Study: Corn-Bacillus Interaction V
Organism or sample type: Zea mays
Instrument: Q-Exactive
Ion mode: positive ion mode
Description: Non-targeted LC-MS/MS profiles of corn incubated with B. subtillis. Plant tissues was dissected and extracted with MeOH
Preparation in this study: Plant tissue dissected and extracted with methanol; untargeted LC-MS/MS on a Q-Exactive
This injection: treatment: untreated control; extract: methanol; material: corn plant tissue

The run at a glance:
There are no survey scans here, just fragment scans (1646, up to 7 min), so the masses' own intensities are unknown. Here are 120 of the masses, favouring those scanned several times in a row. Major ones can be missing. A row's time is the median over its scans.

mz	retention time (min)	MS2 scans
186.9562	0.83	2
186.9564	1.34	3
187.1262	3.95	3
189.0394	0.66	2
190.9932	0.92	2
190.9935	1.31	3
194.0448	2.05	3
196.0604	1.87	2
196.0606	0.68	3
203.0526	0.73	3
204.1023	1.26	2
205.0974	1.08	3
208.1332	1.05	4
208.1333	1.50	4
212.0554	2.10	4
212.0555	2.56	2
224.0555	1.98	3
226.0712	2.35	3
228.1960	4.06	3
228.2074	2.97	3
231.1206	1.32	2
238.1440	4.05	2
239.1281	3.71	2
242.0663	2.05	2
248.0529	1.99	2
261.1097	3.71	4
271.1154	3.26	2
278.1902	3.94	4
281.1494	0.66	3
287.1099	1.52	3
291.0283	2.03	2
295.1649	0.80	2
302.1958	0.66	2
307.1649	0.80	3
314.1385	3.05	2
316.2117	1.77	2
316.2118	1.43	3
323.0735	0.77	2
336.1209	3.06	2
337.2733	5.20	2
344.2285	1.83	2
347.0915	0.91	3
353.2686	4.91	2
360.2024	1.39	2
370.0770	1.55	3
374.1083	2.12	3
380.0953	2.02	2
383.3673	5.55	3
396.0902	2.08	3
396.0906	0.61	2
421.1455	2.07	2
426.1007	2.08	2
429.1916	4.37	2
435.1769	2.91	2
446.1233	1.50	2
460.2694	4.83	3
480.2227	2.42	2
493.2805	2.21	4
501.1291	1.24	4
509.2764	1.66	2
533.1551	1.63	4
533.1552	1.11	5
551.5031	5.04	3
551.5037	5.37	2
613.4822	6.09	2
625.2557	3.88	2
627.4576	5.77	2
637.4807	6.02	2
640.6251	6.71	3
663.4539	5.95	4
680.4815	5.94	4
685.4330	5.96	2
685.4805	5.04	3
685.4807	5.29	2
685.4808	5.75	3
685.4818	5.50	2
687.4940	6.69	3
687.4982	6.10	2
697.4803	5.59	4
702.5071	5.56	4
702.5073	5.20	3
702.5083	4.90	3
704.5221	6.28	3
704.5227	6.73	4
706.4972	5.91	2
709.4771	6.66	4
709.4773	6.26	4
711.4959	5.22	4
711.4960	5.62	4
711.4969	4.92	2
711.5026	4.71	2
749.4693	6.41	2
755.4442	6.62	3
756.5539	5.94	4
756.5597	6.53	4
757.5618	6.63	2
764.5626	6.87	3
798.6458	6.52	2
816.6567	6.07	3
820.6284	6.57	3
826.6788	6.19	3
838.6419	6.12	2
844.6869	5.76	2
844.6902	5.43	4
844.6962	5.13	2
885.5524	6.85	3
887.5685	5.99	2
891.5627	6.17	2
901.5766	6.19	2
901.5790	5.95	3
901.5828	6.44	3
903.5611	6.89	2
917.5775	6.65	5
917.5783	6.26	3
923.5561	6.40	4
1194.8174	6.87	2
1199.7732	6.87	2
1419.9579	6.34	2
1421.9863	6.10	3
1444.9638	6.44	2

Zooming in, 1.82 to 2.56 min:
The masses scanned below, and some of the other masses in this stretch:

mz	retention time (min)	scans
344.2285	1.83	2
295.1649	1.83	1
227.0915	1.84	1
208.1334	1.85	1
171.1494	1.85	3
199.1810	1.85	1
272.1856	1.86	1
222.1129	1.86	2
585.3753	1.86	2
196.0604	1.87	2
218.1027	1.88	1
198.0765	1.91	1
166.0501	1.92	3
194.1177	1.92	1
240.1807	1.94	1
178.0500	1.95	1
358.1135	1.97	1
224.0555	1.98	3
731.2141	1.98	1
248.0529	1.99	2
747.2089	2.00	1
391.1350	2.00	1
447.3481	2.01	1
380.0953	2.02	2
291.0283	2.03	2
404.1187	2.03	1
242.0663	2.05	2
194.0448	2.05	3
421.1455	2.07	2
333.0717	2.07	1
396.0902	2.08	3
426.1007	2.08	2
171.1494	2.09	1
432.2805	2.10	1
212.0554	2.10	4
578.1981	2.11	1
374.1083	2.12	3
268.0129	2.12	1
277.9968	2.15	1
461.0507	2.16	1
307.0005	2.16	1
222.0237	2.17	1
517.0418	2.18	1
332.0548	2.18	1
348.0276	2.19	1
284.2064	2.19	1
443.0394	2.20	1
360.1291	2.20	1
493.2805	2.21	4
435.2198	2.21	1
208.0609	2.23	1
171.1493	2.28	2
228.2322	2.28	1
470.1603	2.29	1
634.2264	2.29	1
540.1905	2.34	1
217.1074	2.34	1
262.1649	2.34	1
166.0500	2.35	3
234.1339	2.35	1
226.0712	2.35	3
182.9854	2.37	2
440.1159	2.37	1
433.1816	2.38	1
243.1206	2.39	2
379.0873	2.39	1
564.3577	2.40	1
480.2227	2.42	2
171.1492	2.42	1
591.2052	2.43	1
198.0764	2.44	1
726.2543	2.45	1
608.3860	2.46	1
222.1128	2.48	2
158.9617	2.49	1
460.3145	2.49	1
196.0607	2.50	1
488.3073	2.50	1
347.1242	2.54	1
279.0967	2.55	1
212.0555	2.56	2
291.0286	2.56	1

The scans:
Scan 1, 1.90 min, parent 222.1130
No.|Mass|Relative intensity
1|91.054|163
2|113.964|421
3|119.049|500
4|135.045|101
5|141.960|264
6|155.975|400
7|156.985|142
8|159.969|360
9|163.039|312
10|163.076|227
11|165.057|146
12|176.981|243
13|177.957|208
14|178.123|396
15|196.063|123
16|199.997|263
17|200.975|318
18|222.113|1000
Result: Best ion formula, uncertain: C12H16NO3+.

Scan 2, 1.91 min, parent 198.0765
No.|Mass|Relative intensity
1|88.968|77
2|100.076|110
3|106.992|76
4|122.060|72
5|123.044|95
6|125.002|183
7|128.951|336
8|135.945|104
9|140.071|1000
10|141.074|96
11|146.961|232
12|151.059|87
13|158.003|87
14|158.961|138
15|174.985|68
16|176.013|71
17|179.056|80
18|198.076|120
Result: Best ion formula, uncertain: C9H12NO4+. This spectrum alone may not be enough to confirm it. (p = 0.74).
Possible structures for C9H11NO4 [M+H]+ (probability):
0.11 2-hydroxy-N-(2-hydroxy-4-methoxyphenyl)acetamide, COc1ccc(NC(=O)CO)c(O)c1
0.89 none of these
Peaks:
100.076 C5H10NO+ (C4H2O3 lost)
122.060 C7H8NO+ (C2H4O3 lost)
123.044 C7H7O2+ (C2H5NO2 lost)
140.071 C7H10NO2+ (C2H2O2 lost)
198.076 precursor

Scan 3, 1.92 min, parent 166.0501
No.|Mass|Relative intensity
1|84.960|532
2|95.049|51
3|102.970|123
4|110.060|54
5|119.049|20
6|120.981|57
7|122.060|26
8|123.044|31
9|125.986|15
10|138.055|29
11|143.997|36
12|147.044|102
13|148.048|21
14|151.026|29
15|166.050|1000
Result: Composition C8H8NO3+; not identified further. Possibly formed in the source.

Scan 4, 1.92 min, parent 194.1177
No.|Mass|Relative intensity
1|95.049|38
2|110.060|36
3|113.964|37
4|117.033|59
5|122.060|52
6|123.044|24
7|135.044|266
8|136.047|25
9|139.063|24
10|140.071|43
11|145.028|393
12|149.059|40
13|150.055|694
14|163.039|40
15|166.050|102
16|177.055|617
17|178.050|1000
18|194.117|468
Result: Best ion formula, uncertain: C11H16NO2+. Some main peaks are unassigned, so the spectrum may be mixed.

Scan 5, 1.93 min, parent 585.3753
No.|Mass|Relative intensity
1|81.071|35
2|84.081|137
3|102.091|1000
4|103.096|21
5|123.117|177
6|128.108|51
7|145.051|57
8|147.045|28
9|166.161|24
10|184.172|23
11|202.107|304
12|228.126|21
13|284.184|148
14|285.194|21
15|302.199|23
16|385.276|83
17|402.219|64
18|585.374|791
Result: Best ion formula, uncertain: C30H53N2O9+. (p = 0.69).
Possible structures for C30H52N2O9 [M+H]+ (probability):
0.10 CC1(C)CC(OC(=O)CCC(=O)OC2CC(C)(C)N(CCOC(=O)CCC(=O)O)C(C)(C)C2)CC(C)(C)N1CCO (in silico)
0.90 none of these
Peaks:
84.081 C5H10N+
102.091 C5H12NO+
123.117 C9H15+
202.107 C9H16NO4+
284.184 C15H26NO4+
585.374 precursor

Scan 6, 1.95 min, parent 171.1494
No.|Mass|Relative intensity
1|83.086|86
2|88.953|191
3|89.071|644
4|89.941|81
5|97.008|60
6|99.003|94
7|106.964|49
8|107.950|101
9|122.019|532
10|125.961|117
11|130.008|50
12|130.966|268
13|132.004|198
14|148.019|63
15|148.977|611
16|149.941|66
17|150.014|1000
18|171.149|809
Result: Best ion formula, uncertain: C9H19N2O+. Possibly formed in the source. Some main peaks are unassigned, so the spectrum may be mixed.

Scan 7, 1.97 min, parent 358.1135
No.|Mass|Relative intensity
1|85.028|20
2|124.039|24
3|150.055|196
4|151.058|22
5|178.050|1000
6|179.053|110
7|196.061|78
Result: Likely HMBOA + O-Hex, COc1ccc2c(c1)OC(OC1OC(CO)C(O)C(O)C1O)C(=O)N2 or a close isomer (C15H19NO9, [M+H]+). (p = 0.75).
Peaks:
150.055 C8H8NO2+
178.050 C9H8NO3+
196.061 C9H10NO4+

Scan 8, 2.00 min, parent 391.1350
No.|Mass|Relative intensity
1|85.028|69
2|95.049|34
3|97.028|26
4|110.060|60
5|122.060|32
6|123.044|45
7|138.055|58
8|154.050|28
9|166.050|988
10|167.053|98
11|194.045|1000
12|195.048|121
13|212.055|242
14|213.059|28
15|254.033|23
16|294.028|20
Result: [M+NH4]+ of C15H19NO10: DIMBOA + O-Hex, COc1ccc2c(c1)OC(OC1OC(CO)C(O)C(O)C1O)C(=O)N2O, or an isomer much like it. (p = 0.90). Likely class: Organooxygen compounds.
Peaks:
85.028 C4H5O2+
110.060 C6H8NO+
123.044 C7H7O2+
138.055 C7H8NO2+
166.050 C8H8NO3+
194.045 C9H8NO4+
212.055 C9H10NO5+

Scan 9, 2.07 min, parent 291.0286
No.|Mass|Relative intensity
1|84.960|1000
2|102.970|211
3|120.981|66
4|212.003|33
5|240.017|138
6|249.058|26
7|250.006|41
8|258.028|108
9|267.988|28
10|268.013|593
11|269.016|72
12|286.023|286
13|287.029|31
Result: Likely calcium adduct ion: CaC11H11N2O5+. (p = 0.65)

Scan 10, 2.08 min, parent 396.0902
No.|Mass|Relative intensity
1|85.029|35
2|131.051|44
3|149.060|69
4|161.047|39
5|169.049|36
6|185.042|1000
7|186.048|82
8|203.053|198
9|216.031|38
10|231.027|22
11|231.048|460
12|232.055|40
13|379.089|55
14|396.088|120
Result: Comes out with scan 8, and together they fit one molecule, C15H19NO10, as [M+NH4]+ there and [M+Na]+ here. Likely DIMBOA + O-Hex, COc1ccc2c(c1)OC(OC1OC(CO)C(O)C(O)C1O)C(=O)N2O or a close isomer (C15H19NO10, [M+Na]+). (p = 0.85).
Peaks:
149.060 C9H9O2+
185.042 C6H10NaO5+
203.053 C6H12NaO6+
231.048 C7H12NaO7+
396.088 precursor

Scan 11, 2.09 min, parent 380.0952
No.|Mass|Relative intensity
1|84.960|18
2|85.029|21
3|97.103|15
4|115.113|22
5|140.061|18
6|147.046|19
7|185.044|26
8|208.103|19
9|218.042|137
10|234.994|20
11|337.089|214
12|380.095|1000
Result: Appears at about the same time as scan 7, and together they fit one molecule, C15H19NO9, as [M+H]+ there and [M+Na]+ here. So this ion is probably C15H19NNaO9+.
Possible structures for C15H19NO9 [M+Na]+ (probability):
0.16 cyclo-dopa 5-O-glucoside, O=C(O)C1Cc2cc(OC3OC(CO)C(O)C(O)C3O)c(O)cc2N1
0.84 none of these
Peaks:
85.029 C4H5O2+
115.113 C7H15O+
185.044 C8H9O5+
218.042 C9H9NNaO4+
337.089 C14H18NaO8+ (HNCO lost)
380.095 precursor

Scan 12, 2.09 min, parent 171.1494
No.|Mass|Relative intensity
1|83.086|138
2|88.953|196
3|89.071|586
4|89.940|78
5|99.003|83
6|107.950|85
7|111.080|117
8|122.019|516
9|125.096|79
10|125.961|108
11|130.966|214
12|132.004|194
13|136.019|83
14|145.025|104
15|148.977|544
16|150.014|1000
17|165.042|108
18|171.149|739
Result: Best ion formula, uncertain: C9H19N2O+. This spectrum alone may not be enough to confirm it. Some main peaks are unassigned, so the spectrum may be mixed.

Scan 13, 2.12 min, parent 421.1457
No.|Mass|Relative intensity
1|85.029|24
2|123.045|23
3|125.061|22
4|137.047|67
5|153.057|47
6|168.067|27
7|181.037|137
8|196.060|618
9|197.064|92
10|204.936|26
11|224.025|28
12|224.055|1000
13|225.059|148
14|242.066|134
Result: Likely COc1ccc2c(c1OC)OC(OC1OC(CO)C(O)C(O)C1O)C(=O)N2O or a close isomer (C16H21NO11, [M+NH4]+). (p = 0.72).
Peaks:
181.037 C8H7NO4+•
196.060 C9H10NO4+
224.055 C10H10NO5+
242.066 C10H12NO6+

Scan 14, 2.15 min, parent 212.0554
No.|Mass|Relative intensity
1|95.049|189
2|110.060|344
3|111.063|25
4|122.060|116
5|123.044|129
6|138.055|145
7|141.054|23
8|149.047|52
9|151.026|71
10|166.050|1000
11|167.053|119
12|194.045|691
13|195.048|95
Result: Likely DIMBOA, COc1ccc2c(c1)OC(O)C(=O)N2O (C9H9NO5, [M+H]+). (p = 0.80).
Possible structures for C9H9NO5 [M+H]+ (probability):
0.80 DIMBOA, COc1ccc2c(c1)OC(O)C(=O)N2O
0.20 none of these
Peaks:
95.049 C6H7O+
110.060 C6H8NO+
122.060 C7H8NO+ (C2H2O4 lost)
123.044 C7H7O2+ (C2H3NO3 lost)
138.055 C7H8NO2+ (C2H2O3 lost)
166.050 C8H8NO3+ (CH2O2 lost)
194.045 C9H8NO4+ (H2O lost)

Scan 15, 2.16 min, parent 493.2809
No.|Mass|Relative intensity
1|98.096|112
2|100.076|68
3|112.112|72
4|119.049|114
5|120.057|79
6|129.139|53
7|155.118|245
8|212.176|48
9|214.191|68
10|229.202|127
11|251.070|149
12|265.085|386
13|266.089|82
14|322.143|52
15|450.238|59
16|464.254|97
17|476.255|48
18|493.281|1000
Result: [M+H]+ of C28H36N4O4; a weak lead is O=C1C2c3cc(ccc3OC2c2ccc(O)cc2)C2CC(O)=NCCCN1CCCCNCCCN2 or something close to it. (p = 0.52). Likely class: 2-arylbenzofuran flavonoids.
Possible structures for C28H36N4O4 [M+H]+ (probability):
0.35 O=C1C2c3cc(ccc3OC2c2ccc(O)cc2)C2CC(O)=NCCCN1CCCCNCCCN2
0.12 O=C1CC2NCCCNCCCCN(CCCN1)C(=O)C=Cc1ccc(O)c(c1)Oc1ccc2cc1
0.11 O=C1CC2NCCCNCCCCN(CCCN1)C(=O)C1c3c(cccc32)OC1c1ccc(O)cc1
0.06 O=C1CC2NCCCCNCCCN(CCCN1)C(=O)C1c3cc2ccc3OC1c1ccc(O)cc1
0.36 none of these
Peaks:
98.096 C6H12N+
100.076 C5H10NO+
112.112 C7H14N+
119.049 C8H7O+
120.057 C8H8O+•
129.139 C7H17N2+
155.118 C8H15N2O+
212.176 C11H22N3O+
214.191 C11H24N3O+
229.202 C11H25N4O+
251.070 C16H11O3+
265.085 C17H13O3+
322.143 C20H20NO3+
450.238 C26H32N3O4+ (C2H5N lost)
464.254 C27H34N3O4+ (CH3N lost)
476.255 C28H34N3O4+ (NH3 lost)
493.281 precursor

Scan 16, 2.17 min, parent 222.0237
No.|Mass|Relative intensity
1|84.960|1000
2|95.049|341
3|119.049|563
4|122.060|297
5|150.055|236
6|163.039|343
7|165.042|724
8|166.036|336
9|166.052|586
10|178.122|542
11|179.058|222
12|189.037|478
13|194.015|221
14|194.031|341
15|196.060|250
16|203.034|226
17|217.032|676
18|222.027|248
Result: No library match. No formula scored well.

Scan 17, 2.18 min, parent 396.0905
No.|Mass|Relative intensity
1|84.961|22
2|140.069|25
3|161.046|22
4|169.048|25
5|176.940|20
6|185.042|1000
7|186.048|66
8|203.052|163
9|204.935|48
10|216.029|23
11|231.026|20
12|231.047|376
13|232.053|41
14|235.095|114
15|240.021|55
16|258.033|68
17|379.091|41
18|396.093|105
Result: Elutes with scan 8, and together they fit one molecule, C15H19NO10, as [M+NH4]+ there and [M+Na]+ here. Likely DIMBOA + O-Hex, COc1ccc2c(c1)OC(OC1OC(CO)C(O)C(O)C1O)C(=O)N2O or a close isomer (C15H19NO10, [M+Na]+). (p = 0.83).
Peaks:
185.042 C6H10NaO5+
203.052 C6H12NaO6+
231.047 C7H12NaO7+
235.095 C11H16NaO4+
396.093 precursor

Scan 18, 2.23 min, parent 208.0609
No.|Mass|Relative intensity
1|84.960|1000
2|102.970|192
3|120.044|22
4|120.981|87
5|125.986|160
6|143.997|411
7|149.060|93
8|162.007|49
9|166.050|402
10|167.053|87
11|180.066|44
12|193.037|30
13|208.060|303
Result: Likely calcium adduct ion: CaC4H14N3O4+. (p = 0.65)

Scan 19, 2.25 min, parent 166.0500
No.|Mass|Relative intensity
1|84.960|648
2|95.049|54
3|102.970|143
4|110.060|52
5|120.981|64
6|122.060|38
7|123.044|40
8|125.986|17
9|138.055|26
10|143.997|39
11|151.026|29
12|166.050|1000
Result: Composition C8H8NO3+; not identified further. Possibly formed in the source.

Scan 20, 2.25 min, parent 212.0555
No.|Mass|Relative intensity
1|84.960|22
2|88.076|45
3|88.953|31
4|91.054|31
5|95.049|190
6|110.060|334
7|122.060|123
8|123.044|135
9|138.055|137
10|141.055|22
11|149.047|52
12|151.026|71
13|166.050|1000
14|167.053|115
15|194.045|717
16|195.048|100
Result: Likely DIMBOA, COc1ccc2c(c1)OC(O)C(=O)N2O (C9H9NO5, [M+H]+). (p = 0.79).
Possible structures for C9H9NO5 [M+H]+ (probability):
0.79 DIMBOA, COc1ccc2c(c1)OC(O)C(=O)N2O
0.21 none of these
Peaks:
95.049 C6H7O+
110.060 C6H8NO+
122.060 C7H8NO+ (C2H2O4 lost)
123.044 C7H7O2+ (C2H3NO3 lost)
138.055 C7H8NO2+ (C2H2O3 lost)
166.050 C8H8NO3+ (CH2O2 lost)
194.045 C9H8NO4+ (H2O lost)

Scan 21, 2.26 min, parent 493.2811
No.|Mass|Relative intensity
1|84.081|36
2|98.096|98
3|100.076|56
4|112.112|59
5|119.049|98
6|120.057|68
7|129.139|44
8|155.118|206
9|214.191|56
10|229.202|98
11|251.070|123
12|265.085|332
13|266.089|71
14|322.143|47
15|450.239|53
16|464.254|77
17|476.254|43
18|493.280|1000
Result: [M+H]+ of C28H36N4O4; a weak lead is O=C1C2c3cc(ccc3OC2c2ccc(O)cc2)C2CC(O)=NCCCN1CCCCNCCCN2 or something close to it. (p = 0.51). Likely class: 2-arylbenzofuran flavonoids.
Possible structures for C28H36N4O4 [M+H]+ (probability):
0.35 O=C1C2c3cc(ccc3OC2c2ccc(O)cc2)C2CC(O)=NCCCN1CCCCNCCCN2
0.12 O=C1CC2NCCCNCCCCN(CCCN1)C(=O)C=Cc1ccc(O)c(c1)Oc1ccc2cc1
0.11 O=C1CC2NCCCNCCCCN(CCCN1)C(=O)C1c3c(cccc32)OC1c1ccc(O)cc1
0.06 O=C1CC2NCCCCNCCCN(CCCN1)C(=O)C1c3cc2ccc3OC1c1ccc(O)cc1
0.36 none of these
Peaks:
84.081 C5H10N+
98.096 C6H12N+
100.076 C5H10NO+
112.112 C7H14N+
119.049 C8H7O+
120.057 C8H8O+•
129.139 C7H17N2+
155.118 C8H15N2O+
214.191 C11H24N3O+
229.202 C11H25N4O+
251.070 C16H11O3+
265.085 C17H13O3+
322.143 C20H20NO3+
450.239 C26H32N3O4+ (C2H5N lost)
464.254 C27H34N3O4+ (CH3N lost)
476.254 C28H34N3O4+ (NH3 lost)
493.280 precursor

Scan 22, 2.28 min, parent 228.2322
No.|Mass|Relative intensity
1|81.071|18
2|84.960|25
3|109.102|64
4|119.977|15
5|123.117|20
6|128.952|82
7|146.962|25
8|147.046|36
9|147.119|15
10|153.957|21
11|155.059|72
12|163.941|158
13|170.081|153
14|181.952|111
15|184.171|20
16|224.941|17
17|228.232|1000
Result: Reads as inorganic or metal-containing ion. (p = 0.80)

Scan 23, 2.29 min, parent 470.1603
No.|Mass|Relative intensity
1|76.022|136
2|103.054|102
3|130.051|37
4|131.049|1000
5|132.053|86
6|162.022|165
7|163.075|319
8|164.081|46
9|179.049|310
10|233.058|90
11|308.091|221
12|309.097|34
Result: Likely formula C20H27N3O8S ([M+H]+, ion C20H28N3O8S+). (p = 0.99).
Possible structures for C20H27N3O8S [M+H]+ (probability):
0.23 COc1cc(C=CCSCC(NC(=O)CCC(N)C(=O)O)C(=O)NCC(=O)O)ccc1O
0.05 COc1cc(C=CCNC(CCC(=O)NC(CS)C(=O)NCC(=O)O)C(=O)O)ccc1O (in silico)
0.72 none of these
Peaks:
76.022 C2H6NS+
103.054 C8H7+
131.049 C9H7O+
162.022 C5H8NO3S+
163.075 C10H11O2+

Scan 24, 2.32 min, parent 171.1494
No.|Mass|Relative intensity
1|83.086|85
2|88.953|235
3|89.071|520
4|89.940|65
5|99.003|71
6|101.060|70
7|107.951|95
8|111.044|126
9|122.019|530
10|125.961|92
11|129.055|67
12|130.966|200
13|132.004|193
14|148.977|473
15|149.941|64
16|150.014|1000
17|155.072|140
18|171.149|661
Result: Best ion formula, uncertain: C9H19N2O+. This ion alone may not settle the call. Some main peaks are unassigned, so the spectrum may be mixed.

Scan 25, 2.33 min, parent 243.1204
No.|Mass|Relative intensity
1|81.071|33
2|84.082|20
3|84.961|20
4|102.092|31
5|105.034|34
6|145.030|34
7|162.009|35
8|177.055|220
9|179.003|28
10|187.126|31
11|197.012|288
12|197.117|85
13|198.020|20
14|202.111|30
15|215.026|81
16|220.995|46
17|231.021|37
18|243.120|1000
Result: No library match. No formula scored well. By mass alone: 102.092 C5H12NO+, 81.071 C6H9+.

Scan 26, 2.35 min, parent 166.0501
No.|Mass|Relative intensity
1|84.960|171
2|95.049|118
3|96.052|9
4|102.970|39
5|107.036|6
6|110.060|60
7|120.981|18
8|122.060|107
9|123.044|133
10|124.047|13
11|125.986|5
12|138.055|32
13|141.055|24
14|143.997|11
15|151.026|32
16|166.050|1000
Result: Composition C8H8NO3+; not identified further. Possibly formed in the source. (p = 1.00).
Peaks:
95.049 C6H7O+ (C2HNO2 lost)
110.060 C6H8NO+ (C2O2 lost)
122.060 C7H8NO+ (CO2 lost)
123.044 C7H7O2+ (HNCO lost)
138.055 C7H8NO2+ (CO lost)
151.026 C7H5NO3+•
166.050 precursor

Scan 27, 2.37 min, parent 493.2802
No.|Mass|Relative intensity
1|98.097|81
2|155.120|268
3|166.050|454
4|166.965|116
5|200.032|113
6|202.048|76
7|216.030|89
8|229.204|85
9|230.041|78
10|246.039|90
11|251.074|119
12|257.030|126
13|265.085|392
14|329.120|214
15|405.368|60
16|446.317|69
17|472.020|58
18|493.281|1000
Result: Likely formula C28H36N4O4 ([M+H]+, ion C28H37N4O4+). This scan alone may not settle the call. (p = 0.76).
Possible structures for C28H36N4O4 [M+H]+ (probability):
0.28 O=C1C2c3cc(ccc3OC2c2ccc(O)cc2)C2CC(O)=NCCCN1CCCCNCCCN2
0.08 O=C1CC2NCCCNCCCCN(CCCN1)C(=O)C=Cc1ccc(O)c(c1)Oc1ccc2cc1
0.04 O=C1CC2NCCCNCCCCN(CCCN1)C(=O)C1c3c(cccc32)OC1c1ccc(O)cc1
0.60 none of these
Peaks:
98.097 C6H12N+
166.050 C8H8NO3+
202.048 C9H6N4O2+•
216.030 C11H6NO4+
246.039 C10H6N4O4+•
265.085 C17H13O3+
493.281 precursor

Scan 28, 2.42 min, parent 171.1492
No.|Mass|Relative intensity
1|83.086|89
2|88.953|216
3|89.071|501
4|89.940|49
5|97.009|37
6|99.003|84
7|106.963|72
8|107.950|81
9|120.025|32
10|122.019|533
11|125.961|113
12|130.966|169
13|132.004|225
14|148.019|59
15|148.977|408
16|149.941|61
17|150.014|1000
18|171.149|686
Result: Best ion formula, uncertain: C9H19N2O+. This ion alone may not settle the call. Some main peaks are unassigned, so the spectrum may be mixed.

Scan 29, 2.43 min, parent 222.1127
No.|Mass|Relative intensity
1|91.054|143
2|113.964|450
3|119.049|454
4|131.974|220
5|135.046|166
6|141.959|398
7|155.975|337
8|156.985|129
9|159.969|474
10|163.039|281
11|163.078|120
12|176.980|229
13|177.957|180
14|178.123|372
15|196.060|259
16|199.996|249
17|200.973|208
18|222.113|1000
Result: Composition C12H16NO3+; not identified further. This scan alone may not settle the call. Some main peaks are unassigned, so the spectrum may be mixed.

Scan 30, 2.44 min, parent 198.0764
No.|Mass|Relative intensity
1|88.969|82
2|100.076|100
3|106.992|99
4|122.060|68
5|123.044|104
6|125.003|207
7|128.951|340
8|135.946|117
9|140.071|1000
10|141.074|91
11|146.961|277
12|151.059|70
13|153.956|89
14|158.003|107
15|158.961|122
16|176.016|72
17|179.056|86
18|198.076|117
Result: Best ion formula, uncertain: C9H12NO4+. This scan alone may not settle the call.

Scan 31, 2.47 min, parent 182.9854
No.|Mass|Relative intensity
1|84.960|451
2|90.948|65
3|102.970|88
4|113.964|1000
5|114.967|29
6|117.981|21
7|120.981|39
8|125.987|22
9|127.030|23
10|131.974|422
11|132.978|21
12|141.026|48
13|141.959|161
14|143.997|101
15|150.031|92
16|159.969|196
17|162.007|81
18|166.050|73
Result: Reads as inorganic or metal-containing ion. (p = 0.80)

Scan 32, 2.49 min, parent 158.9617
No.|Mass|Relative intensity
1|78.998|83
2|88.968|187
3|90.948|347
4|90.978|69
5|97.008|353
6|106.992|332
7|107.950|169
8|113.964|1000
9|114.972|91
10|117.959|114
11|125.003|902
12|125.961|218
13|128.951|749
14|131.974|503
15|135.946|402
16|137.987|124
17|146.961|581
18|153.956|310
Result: Reads as salt cluster ion. (p = 0.80)

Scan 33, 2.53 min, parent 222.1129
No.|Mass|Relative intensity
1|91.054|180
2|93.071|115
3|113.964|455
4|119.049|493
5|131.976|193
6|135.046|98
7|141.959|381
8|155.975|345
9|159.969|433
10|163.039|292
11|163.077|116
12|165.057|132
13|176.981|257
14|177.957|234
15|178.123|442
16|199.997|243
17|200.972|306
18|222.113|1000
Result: Best ion formula, uncertain: C12H16NO3+. Some main peaks are unassigned, so the spectrum may be mixed.

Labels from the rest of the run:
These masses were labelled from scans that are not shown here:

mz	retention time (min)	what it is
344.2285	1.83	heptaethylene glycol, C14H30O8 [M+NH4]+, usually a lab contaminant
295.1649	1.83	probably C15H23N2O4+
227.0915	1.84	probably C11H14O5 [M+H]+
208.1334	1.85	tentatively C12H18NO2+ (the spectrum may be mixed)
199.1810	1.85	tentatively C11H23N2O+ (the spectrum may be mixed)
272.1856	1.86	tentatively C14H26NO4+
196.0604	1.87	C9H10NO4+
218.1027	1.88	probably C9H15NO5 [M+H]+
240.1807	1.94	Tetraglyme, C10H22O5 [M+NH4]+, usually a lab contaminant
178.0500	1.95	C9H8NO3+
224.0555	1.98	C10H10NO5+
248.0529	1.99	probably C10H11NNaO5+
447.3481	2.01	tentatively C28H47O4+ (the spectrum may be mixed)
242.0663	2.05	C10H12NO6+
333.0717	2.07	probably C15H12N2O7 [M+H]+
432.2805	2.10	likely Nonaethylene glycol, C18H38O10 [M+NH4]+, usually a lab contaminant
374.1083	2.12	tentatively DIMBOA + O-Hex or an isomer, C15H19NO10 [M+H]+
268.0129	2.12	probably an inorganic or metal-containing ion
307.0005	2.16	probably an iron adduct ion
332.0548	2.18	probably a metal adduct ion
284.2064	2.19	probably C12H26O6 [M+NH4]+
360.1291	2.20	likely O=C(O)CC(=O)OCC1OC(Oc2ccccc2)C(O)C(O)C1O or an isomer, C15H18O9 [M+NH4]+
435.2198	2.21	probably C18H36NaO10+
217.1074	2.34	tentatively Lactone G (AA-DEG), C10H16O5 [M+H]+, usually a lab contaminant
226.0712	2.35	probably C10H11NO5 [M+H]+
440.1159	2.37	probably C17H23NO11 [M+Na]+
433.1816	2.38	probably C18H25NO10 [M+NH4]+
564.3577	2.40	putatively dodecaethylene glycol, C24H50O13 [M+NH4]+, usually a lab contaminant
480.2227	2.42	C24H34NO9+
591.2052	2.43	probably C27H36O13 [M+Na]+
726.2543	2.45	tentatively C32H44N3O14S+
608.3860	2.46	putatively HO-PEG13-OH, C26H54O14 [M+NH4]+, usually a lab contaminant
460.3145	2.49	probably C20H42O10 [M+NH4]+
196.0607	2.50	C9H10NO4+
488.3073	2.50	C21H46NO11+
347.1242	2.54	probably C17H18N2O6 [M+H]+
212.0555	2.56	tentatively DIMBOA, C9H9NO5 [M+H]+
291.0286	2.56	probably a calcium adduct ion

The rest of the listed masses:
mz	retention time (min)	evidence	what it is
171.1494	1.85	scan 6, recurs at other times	tentatively C9H19N2O+ (the spectrum may be mixed) (perhaps background, or a peak's tail)
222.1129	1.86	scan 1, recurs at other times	tentatively C12H16NO3+ (perhaps background, or a peak's tail)
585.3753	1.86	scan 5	tentatively C30H53N2O9+
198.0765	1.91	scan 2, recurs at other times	tentatively C9H12NO4+ (perhaps background, or a peak's tail)
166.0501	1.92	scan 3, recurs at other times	probably C8H8NO3+ (perhaps background, or a peak's tail)
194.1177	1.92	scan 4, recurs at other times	tentatively C11H16NO2+ (the spectrum may be mixed) (perhaps background, or a peak's tail)
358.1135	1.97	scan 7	likely HMBOA + O-Hex or an isomer, C15H19NO9 [M+H]+
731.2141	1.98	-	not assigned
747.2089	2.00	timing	probably [2M+H]+ of the molecule that gives 391.1350 (DIMBOA + O-Hex or an isomer)
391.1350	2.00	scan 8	DIMBOA + O-Hex or an isomer, C15H19NO10 [M+NH4]+
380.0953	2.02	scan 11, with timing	probably [M+Na]+ of the molecule that gives 358.1135 (likely HMBOA + O-Hex or an isomer)
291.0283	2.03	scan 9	probably a calcium adduct ion
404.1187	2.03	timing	probably [M+H]+ of the molecule that gives 421.1455 (C16H21NO11)
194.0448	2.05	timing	probably [M+H-H2O]+ of the molecule that gives 212.0554 (likely DIMBOA)
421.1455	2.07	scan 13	likely COc1ccc2c(c1OC)OC(OC1OC(CO)C(O)C(O)C1O)C(=O)N2O or an isomer, C16H21NO11 [M+NH4]+
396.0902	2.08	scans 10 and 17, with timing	probably [M+Na]+ of the molecule that gives 391.1350 (DIMBOA + O-Hex or an isomer)
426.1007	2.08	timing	probably [M+Na]+ of the molecule that gives 421.1455 (C16H21NO11)
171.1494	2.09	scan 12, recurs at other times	tentatively C9H19N2O+ (the spectrum may be mixed) (perhaps background, or a peak's tail)
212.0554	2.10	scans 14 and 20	likely DIMBOA, C9H9NO5 [M+H]+
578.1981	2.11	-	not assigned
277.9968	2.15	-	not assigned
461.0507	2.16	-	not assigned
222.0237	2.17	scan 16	not assigned
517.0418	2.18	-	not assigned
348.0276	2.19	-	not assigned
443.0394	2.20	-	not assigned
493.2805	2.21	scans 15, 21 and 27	tentatively O=C1C2c3cc(ccc3OC2c2ccc(O)cc2)C2CC(O)=NCCCN1CCCCNCCCN2 or an isomer, C28H36N4O4 [M+H]+
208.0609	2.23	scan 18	probably a calcium adduct ion
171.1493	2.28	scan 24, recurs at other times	tentatively C9H19N2O+ (the spectrum may be mixed) (perhaps background, or a peak's tail)
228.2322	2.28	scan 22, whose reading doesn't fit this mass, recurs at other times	not assigned (perhaps background, or a peak's tail)
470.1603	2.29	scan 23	probably C20H27N3O8S [M+H]+
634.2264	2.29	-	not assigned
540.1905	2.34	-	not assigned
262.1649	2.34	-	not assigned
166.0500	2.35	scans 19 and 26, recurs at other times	probably C8H8NO3+ (perhaps background, or a peak's tail)
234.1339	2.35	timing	probably [M+NH4]+ of the molecule that gives 217.1074 (tentatively Lactone G (AA-DEG)), usually a lab contaminant
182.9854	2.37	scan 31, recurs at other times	probably an inorganic or metal-containing ion (perhaps background, or a peak's tail)
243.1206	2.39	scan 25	not assigned
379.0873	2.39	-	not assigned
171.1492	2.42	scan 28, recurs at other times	tentatively C9H19N2O+ (the spectrum may be mixed) (perhaps background, or a peak's tail)
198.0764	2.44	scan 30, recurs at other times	tentatively C9H12NO4+ (perhaps background, or a peak's tail)
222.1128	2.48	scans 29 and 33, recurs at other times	probably C12H16NO3+ (the spectrum may be mixed) (perhaps background, or a peak's tail)
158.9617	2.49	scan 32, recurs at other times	probably a salt cluster ion (perhaps background, or a peak's tail)
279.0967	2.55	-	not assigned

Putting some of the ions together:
- At 1.97 min, 2 masses probably come from one molecule, likely HMBOA + O-Hex or an isomer (C15H19NO9): 358.1135 [M+H]+ and 380.0953 [M+Na]+.
- At 2.00 min, 3 masses probably come from one molecule, DIMBOA + O-Hex or an isomer (C15H19NO10): 391.1350 [M+NH4]+, 396.0902 [M+Na]+ and 747.2089 [2M+H]+.
- At 2.07 min, 3 masses probably come from one molecule, likely COc1ccc2c(c1OC)OC(OC1OC(CO)C(O)C(O)C1O)C(=O)N2O or an isomer (C16H21NO11): 421.1455 [M+NH4]+, 404.1187 [M+H]+ and 426.1007 [M+Na]+.
- At 2.10 min, 2 masses probably come from one molecule, likely DIMBOA (C9H9NO5): 212.0554 [M+H]+ and 194.0448 [M+H-H2O]+.
- At 2.34 min, 2 masses probably come from one molecule, tentatively Lactone G (AA-DEG) (C10H16O5), usually a lab contaminant: 217.1074 [M+H]+ and 234.1339 [M+NH4]+.